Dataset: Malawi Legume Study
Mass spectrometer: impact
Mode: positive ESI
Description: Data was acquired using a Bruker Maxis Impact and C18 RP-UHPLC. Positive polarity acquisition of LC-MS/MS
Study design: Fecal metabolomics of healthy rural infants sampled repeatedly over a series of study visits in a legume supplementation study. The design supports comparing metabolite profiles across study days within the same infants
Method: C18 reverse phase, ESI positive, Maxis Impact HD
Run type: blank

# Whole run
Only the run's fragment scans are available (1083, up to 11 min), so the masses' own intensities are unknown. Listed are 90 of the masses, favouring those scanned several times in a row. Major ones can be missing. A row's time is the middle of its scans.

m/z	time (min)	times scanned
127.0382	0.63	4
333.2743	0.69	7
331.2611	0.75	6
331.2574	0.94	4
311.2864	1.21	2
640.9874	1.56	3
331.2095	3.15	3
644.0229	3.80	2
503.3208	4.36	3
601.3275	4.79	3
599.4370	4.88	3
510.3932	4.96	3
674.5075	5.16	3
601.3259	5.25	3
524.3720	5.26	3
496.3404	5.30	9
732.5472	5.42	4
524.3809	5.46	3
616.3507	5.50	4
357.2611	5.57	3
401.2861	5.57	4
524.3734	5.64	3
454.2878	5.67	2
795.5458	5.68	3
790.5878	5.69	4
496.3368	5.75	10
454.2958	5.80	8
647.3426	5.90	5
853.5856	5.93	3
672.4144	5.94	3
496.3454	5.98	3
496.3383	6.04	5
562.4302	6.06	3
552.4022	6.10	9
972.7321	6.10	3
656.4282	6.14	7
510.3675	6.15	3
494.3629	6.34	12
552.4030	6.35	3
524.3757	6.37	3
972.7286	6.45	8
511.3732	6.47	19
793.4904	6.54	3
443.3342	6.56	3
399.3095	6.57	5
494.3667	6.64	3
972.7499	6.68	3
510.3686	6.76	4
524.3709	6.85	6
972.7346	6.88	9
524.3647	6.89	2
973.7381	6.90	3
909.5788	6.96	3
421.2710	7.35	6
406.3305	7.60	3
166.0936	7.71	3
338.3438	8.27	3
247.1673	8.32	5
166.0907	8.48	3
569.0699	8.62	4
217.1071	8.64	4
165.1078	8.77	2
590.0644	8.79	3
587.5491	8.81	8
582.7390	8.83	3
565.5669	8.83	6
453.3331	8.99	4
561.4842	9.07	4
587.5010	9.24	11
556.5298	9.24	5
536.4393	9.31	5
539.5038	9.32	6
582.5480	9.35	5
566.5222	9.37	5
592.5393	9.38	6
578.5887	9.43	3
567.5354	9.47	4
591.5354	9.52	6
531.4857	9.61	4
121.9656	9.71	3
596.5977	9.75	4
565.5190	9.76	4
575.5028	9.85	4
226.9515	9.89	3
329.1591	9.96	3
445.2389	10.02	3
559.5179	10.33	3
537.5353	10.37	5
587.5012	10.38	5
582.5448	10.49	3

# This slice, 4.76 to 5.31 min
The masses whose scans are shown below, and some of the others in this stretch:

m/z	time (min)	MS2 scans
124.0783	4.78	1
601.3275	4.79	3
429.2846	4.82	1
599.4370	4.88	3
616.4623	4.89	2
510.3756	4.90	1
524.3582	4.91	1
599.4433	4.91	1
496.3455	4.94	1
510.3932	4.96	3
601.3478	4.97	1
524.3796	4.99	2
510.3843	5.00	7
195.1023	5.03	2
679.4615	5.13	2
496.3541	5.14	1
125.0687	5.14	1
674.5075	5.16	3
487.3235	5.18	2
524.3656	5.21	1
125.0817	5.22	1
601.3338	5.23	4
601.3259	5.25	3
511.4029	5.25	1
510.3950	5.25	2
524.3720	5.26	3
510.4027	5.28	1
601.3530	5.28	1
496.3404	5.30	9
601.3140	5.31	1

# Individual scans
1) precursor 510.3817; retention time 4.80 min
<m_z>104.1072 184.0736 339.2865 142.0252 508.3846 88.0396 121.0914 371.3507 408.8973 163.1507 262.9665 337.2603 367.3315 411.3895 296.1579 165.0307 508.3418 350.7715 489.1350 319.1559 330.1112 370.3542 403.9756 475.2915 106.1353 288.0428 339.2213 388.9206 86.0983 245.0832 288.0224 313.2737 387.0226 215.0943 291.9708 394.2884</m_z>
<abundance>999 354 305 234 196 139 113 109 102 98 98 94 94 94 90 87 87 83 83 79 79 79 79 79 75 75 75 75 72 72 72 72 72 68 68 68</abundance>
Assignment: Small ions: 104.1072 C5H14NO+, 88.0396 C3H6NO2+. Commonly read as 104.1072 (choline), though other structures fit.

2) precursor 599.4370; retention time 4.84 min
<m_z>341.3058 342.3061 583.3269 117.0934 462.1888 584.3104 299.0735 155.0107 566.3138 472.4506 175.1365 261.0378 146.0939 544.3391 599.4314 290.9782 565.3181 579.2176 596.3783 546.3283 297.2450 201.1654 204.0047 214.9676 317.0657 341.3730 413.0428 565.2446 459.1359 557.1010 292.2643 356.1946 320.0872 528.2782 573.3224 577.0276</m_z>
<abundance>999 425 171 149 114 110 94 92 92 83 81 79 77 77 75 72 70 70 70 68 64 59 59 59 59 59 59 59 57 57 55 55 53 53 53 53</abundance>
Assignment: Ion formula C30H63O11+; adduct and structure open. This scan alone may not settle the call. Much of the strong signal is not assigned to this ion.

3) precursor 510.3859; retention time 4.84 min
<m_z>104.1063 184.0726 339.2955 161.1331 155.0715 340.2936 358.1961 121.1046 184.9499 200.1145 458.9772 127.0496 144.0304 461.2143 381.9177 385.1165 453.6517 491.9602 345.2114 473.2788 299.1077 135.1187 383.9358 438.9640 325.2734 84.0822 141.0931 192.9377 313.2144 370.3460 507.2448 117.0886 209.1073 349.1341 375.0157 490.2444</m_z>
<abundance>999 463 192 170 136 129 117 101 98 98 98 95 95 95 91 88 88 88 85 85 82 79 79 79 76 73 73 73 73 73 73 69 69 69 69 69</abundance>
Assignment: Small ions: 161.1331 C12H17+, 104.1063 C5H14NO+. Commonly read as 104.1063 (choline), though other structures fit.

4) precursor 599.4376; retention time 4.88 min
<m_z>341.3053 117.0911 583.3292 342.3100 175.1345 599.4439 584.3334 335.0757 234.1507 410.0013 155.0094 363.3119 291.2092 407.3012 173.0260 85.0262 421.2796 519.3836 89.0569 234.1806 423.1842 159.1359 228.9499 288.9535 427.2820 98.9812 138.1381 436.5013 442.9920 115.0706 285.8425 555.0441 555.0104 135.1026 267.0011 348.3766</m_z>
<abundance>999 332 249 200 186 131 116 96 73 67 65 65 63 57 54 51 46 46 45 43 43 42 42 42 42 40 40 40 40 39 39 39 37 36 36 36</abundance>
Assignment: Ion formula C30H63O11+; adduct and structure open. This scan alone may not settle the call. Much of the strong signal is not assigned to this ion.

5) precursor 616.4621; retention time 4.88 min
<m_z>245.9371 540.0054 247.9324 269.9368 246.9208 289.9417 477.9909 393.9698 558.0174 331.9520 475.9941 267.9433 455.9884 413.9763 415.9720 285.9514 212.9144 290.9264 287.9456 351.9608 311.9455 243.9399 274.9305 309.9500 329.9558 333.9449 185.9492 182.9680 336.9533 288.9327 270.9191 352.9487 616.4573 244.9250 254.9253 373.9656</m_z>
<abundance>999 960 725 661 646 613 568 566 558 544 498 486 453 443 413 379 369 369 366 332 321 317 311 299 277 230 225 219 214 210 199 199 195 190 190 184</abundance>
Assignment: Ion formula probably C30H66NO11+. This scan alone may not settle the call. Much of the strong signal is not assigned to this ion.

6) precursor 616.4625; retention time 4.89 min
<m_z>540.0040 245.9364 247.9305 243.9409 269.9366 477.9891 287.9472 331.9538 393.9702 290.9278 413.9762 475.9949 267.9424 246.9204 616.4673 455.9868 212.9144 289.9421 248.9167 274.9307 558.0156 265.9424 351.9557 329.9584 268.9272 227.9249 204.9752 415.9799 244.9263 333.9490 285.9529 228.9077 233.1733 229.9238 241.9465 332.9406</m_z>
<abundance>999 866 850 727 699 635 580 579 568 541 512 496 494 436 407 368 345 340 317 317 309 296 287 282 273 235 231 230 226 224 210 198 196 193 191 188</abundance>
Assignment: Ion formula probably C30H66NO11+. This scan alone may not settle the call. Much of the strong signal is not assigned to this ion.

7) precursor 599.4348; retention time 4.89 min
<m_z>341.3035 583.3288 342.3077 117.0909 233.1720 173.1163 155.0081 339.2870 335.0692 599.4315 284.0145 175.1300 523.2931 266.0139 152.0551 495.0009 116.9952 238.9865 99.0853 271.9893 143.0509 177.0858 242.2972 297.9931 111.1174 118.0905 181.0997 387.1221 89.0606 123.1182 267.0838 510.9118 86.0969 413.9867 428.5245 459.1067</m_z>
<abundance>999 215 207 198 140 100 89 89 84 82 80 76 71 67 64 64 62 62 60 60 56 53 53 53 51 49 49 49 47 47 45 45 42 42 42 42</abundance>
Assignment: Ion formula C30H63O11+; adduct and structure open. This scan alone may not settle the call. Much of the strong signal is not assigned to this ion.

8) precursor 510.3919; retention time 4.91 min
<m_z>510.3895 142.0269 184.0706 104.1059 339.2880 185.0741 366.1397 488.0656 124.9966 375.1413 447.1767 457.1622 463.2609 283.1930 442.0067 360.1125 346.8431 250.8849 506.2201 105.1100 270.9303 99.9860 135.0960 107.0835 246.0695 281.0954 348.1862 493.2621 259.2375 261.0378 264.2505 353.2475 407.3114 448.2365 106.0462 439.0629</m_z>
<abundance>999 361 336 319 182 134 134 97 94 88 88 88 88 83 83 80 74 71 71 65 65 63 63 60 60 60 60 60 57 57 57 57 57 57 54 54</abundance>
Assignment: C26H57NO6P+; most likely C26H56NO6P as [M+H]+. No structure assigned.

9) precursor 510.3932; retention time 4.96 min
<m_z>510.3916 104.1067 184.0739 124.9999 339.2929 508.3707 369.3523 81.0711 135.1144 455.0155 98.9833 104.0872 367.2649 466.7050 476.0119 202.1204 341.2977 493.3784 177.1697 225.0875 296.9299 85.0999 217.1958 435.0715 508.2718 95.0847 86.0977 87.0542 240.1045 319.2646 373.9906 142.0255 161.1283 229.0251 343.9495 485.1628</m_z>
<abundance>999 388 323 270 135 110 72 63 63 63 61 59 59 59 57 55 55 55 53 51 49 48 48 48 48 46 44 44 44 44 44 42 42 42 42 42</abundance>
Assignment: Tentatively the lipid LPC O-18:0 (C26H56NO6P, [M+H]+).
Assigned peaks: 81.0711 C6H9+; 85.0999 C6H13+; 86.0977 C5H12N+; 95.0847 C7H11+; 98.9833 H4O4P+; 104.1067 C5H14NO+; 124.9999 C2H6O4P+; 142.0255 C2H9NO4P+; 184.0739 C5H15NO4P+; 217.1958 C16H25+; 225.0875 C8H18O5P+; 510.3916 C26H57NO6P+ (precursor)

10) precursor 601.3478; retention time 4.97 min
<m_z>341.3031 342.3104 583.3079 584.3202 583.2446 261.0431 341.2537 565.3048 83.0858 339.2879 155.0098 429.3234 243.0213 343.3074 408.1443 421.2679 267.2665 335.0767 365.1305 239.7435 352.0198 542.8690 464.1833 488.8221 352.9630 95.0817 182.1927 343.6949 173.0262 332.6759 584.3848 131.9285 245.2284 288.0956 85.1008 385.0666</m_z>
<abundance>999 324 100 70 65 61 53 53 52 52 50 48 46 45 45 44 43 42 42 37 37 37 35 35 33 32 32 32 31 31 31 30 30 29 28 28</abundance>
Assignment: Ranked ion formulas (unconfirmed): C33H49N2O8+ 0.18; C28H49N4O10+ 0.09. Small ions: 83.0858 C6H11+.

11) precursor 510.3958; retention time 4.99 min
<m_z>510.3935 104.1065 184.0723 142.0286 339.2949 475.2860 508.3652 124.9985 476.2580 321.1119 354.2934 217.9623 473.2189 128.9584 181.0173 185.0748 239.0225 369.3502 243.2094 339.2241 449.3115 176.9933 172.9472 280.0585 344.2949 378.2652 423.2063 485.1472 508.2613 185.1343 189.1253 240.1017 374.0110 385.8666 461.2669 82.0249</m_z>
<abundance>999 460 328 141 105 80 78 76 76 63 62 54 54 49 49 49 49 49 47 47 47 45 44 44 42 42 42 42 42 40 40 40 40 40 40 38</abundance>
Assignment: Ion formula probably C26H57NO6P+.

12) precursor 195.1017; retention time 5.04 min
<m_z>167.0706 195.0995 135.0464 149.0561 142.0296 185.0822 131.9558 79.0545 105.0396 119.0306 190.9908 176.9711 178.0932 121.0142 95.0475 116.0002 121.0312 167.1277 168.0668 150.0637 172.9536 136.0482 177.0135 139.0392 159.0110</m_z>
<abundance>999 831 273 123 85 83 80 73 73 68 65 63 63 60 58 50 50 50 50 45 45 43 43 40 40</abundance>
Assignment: Losses from the precursor: C2H4 to 167.0706. Small ions: 79.0545 C6H7+.

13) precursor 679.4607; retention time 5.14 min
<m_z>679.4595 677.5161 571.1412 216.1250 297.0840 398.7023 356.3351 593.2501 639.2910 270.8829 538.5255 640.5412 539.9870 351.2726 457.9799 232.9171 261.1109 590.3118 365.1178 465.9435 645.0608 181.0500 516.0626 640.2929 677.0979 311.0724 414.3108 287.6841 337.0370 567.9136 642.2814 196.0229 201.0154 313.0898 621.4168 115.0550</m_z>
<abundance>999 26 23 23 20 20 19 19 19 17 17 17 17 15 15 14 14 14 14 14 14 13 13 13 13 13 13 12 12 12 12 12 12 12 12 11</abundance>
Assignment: Ion formula probably C33H68NaO12+. This ion alone may not settle the call.

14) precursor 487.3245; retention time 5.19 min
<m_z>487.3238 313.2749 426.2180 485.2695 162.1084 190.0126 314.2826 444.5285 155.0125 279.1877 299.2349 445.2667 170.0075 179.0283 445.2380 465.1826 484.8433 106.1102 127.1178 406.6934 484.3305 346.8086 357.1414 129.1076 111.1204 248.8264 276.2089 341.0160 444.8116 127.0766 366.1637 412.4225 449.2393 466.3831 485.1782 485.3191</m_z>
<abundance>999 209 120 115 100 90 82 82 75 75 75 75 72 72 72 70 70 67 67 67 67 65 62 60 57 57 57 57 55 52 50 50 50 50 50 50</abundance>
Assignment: Small ions: 127.0766 C7H11O2+.

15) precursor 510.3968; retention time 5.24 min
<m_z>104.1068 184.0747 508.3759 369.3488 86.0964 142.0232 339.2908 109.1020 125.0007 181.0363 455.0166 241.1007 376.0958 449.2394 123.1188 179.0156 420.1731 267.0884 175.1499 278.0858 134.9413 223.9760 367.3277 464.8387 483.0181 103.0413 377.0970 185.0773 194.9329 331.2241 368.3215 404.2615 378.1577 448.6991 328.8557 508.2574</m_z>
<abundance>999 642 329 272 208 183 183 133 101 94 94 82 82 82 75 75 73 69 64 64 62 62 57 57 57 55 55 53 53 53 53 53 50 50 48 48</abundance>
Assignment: Ion formula C26H57NO6P+; adduct and structure open. This scan alone may not settle the call.

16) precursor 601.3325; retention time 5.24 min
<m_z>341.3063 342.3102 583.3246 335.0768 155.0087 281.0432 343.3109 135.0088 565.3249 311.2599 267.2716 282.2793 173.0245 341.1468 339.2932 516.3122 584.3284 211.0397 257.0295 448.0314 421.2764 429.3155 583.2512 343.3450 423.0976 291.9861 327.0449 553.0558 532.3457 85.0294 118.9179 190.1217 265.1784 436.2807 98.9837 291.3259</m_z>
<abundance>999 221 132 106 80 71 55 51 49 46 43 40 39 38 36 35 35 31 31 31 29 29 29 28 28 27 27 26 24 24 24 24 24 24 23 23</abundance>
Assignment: Probably LPI 18:0, C27H53O12P, as [M+H]+.
Assigned peaks: 311.2599 C19H35O3+; 341.3063 C21H41O3+; 583.3246 C27H52O11P+

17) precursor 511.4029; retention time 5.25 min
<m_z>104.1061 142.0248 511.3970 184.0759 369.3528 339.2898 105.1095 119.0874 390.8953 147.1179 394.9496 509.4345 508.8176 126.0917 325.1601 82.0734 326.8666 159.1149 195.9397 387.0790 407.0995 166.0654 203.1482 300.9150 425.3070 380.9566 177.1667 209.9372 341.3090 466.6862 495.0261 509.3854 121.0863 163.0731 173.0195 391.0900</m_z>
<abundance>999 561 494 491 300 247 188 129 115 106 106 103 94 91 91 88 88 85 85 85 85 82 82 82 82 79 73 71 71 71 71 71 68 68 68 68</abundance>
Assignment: Small ions: 147.1179 C11H15+, 121.0863 C5H13O3+, 104.1061 C5H14NO+. Commonly read as 104.1061 (choline), though other structures fit.

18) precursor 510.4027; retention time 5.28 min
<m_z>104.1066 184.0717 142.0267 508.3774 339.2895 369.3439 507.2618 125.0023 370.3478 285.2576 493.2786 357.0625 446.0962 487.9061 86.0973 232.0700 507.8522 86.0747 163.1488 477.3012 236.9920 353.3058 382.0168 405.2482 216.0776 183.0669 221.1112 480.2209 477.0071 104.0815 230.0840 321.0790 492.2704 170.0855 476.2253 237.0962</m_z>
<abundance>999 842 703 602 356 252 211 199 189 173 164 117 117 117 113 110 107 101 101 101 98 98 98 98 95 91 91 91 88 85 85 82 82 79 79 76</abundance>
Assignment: Small ions: 163.1488 C12H19+, 104.1066 C5H14NO+, 104.0815 C3H10N3O+, 86.0973 C5H12N+. Commonly read as 104.1066 (choline), though other structures fit.

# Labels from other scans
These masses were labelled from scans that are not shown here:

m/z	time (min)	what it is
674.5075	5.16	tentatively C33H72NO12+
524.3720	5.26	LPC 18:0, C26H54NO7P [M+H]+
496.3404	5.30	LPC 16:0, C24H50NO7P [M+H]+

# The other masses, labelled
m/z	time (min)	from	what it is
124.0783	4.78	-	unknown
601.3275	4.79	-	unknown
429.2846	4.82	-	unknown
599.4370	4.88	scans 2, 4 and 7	probably C30H63O11+ (the spectrum may be mixed)
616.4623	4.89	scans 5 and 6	tentatively C30H66NO11+ (the spectrum may be mixed)
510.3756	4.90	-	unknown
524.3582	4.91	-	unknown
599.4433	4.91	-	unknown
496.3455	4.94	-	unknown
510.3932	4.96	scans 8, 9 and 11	tentatively LPC O-18:0, C26H56NO6P [M+H]+
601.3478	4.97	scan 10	unknown
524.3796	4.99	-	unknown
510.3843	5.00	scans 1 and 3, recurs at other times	unknown (perhaps background, or a peak's tail)
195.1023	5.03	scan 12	unknown
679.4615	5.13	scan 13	tentatively C33H68NaO12+
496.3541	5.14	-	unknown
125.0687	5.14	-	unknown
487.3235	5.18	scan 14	unknown
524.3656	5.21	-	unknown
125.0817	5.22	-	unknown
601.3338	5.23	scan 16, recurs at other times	likely LPI 18:0, C27H53O12P [M+H]+ (perhaps background, or a peak's tail)
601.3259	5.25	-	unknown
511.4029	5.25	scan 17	unknown
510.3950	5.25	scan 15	probably C26H57NO6P+
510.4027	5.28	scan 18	unknown
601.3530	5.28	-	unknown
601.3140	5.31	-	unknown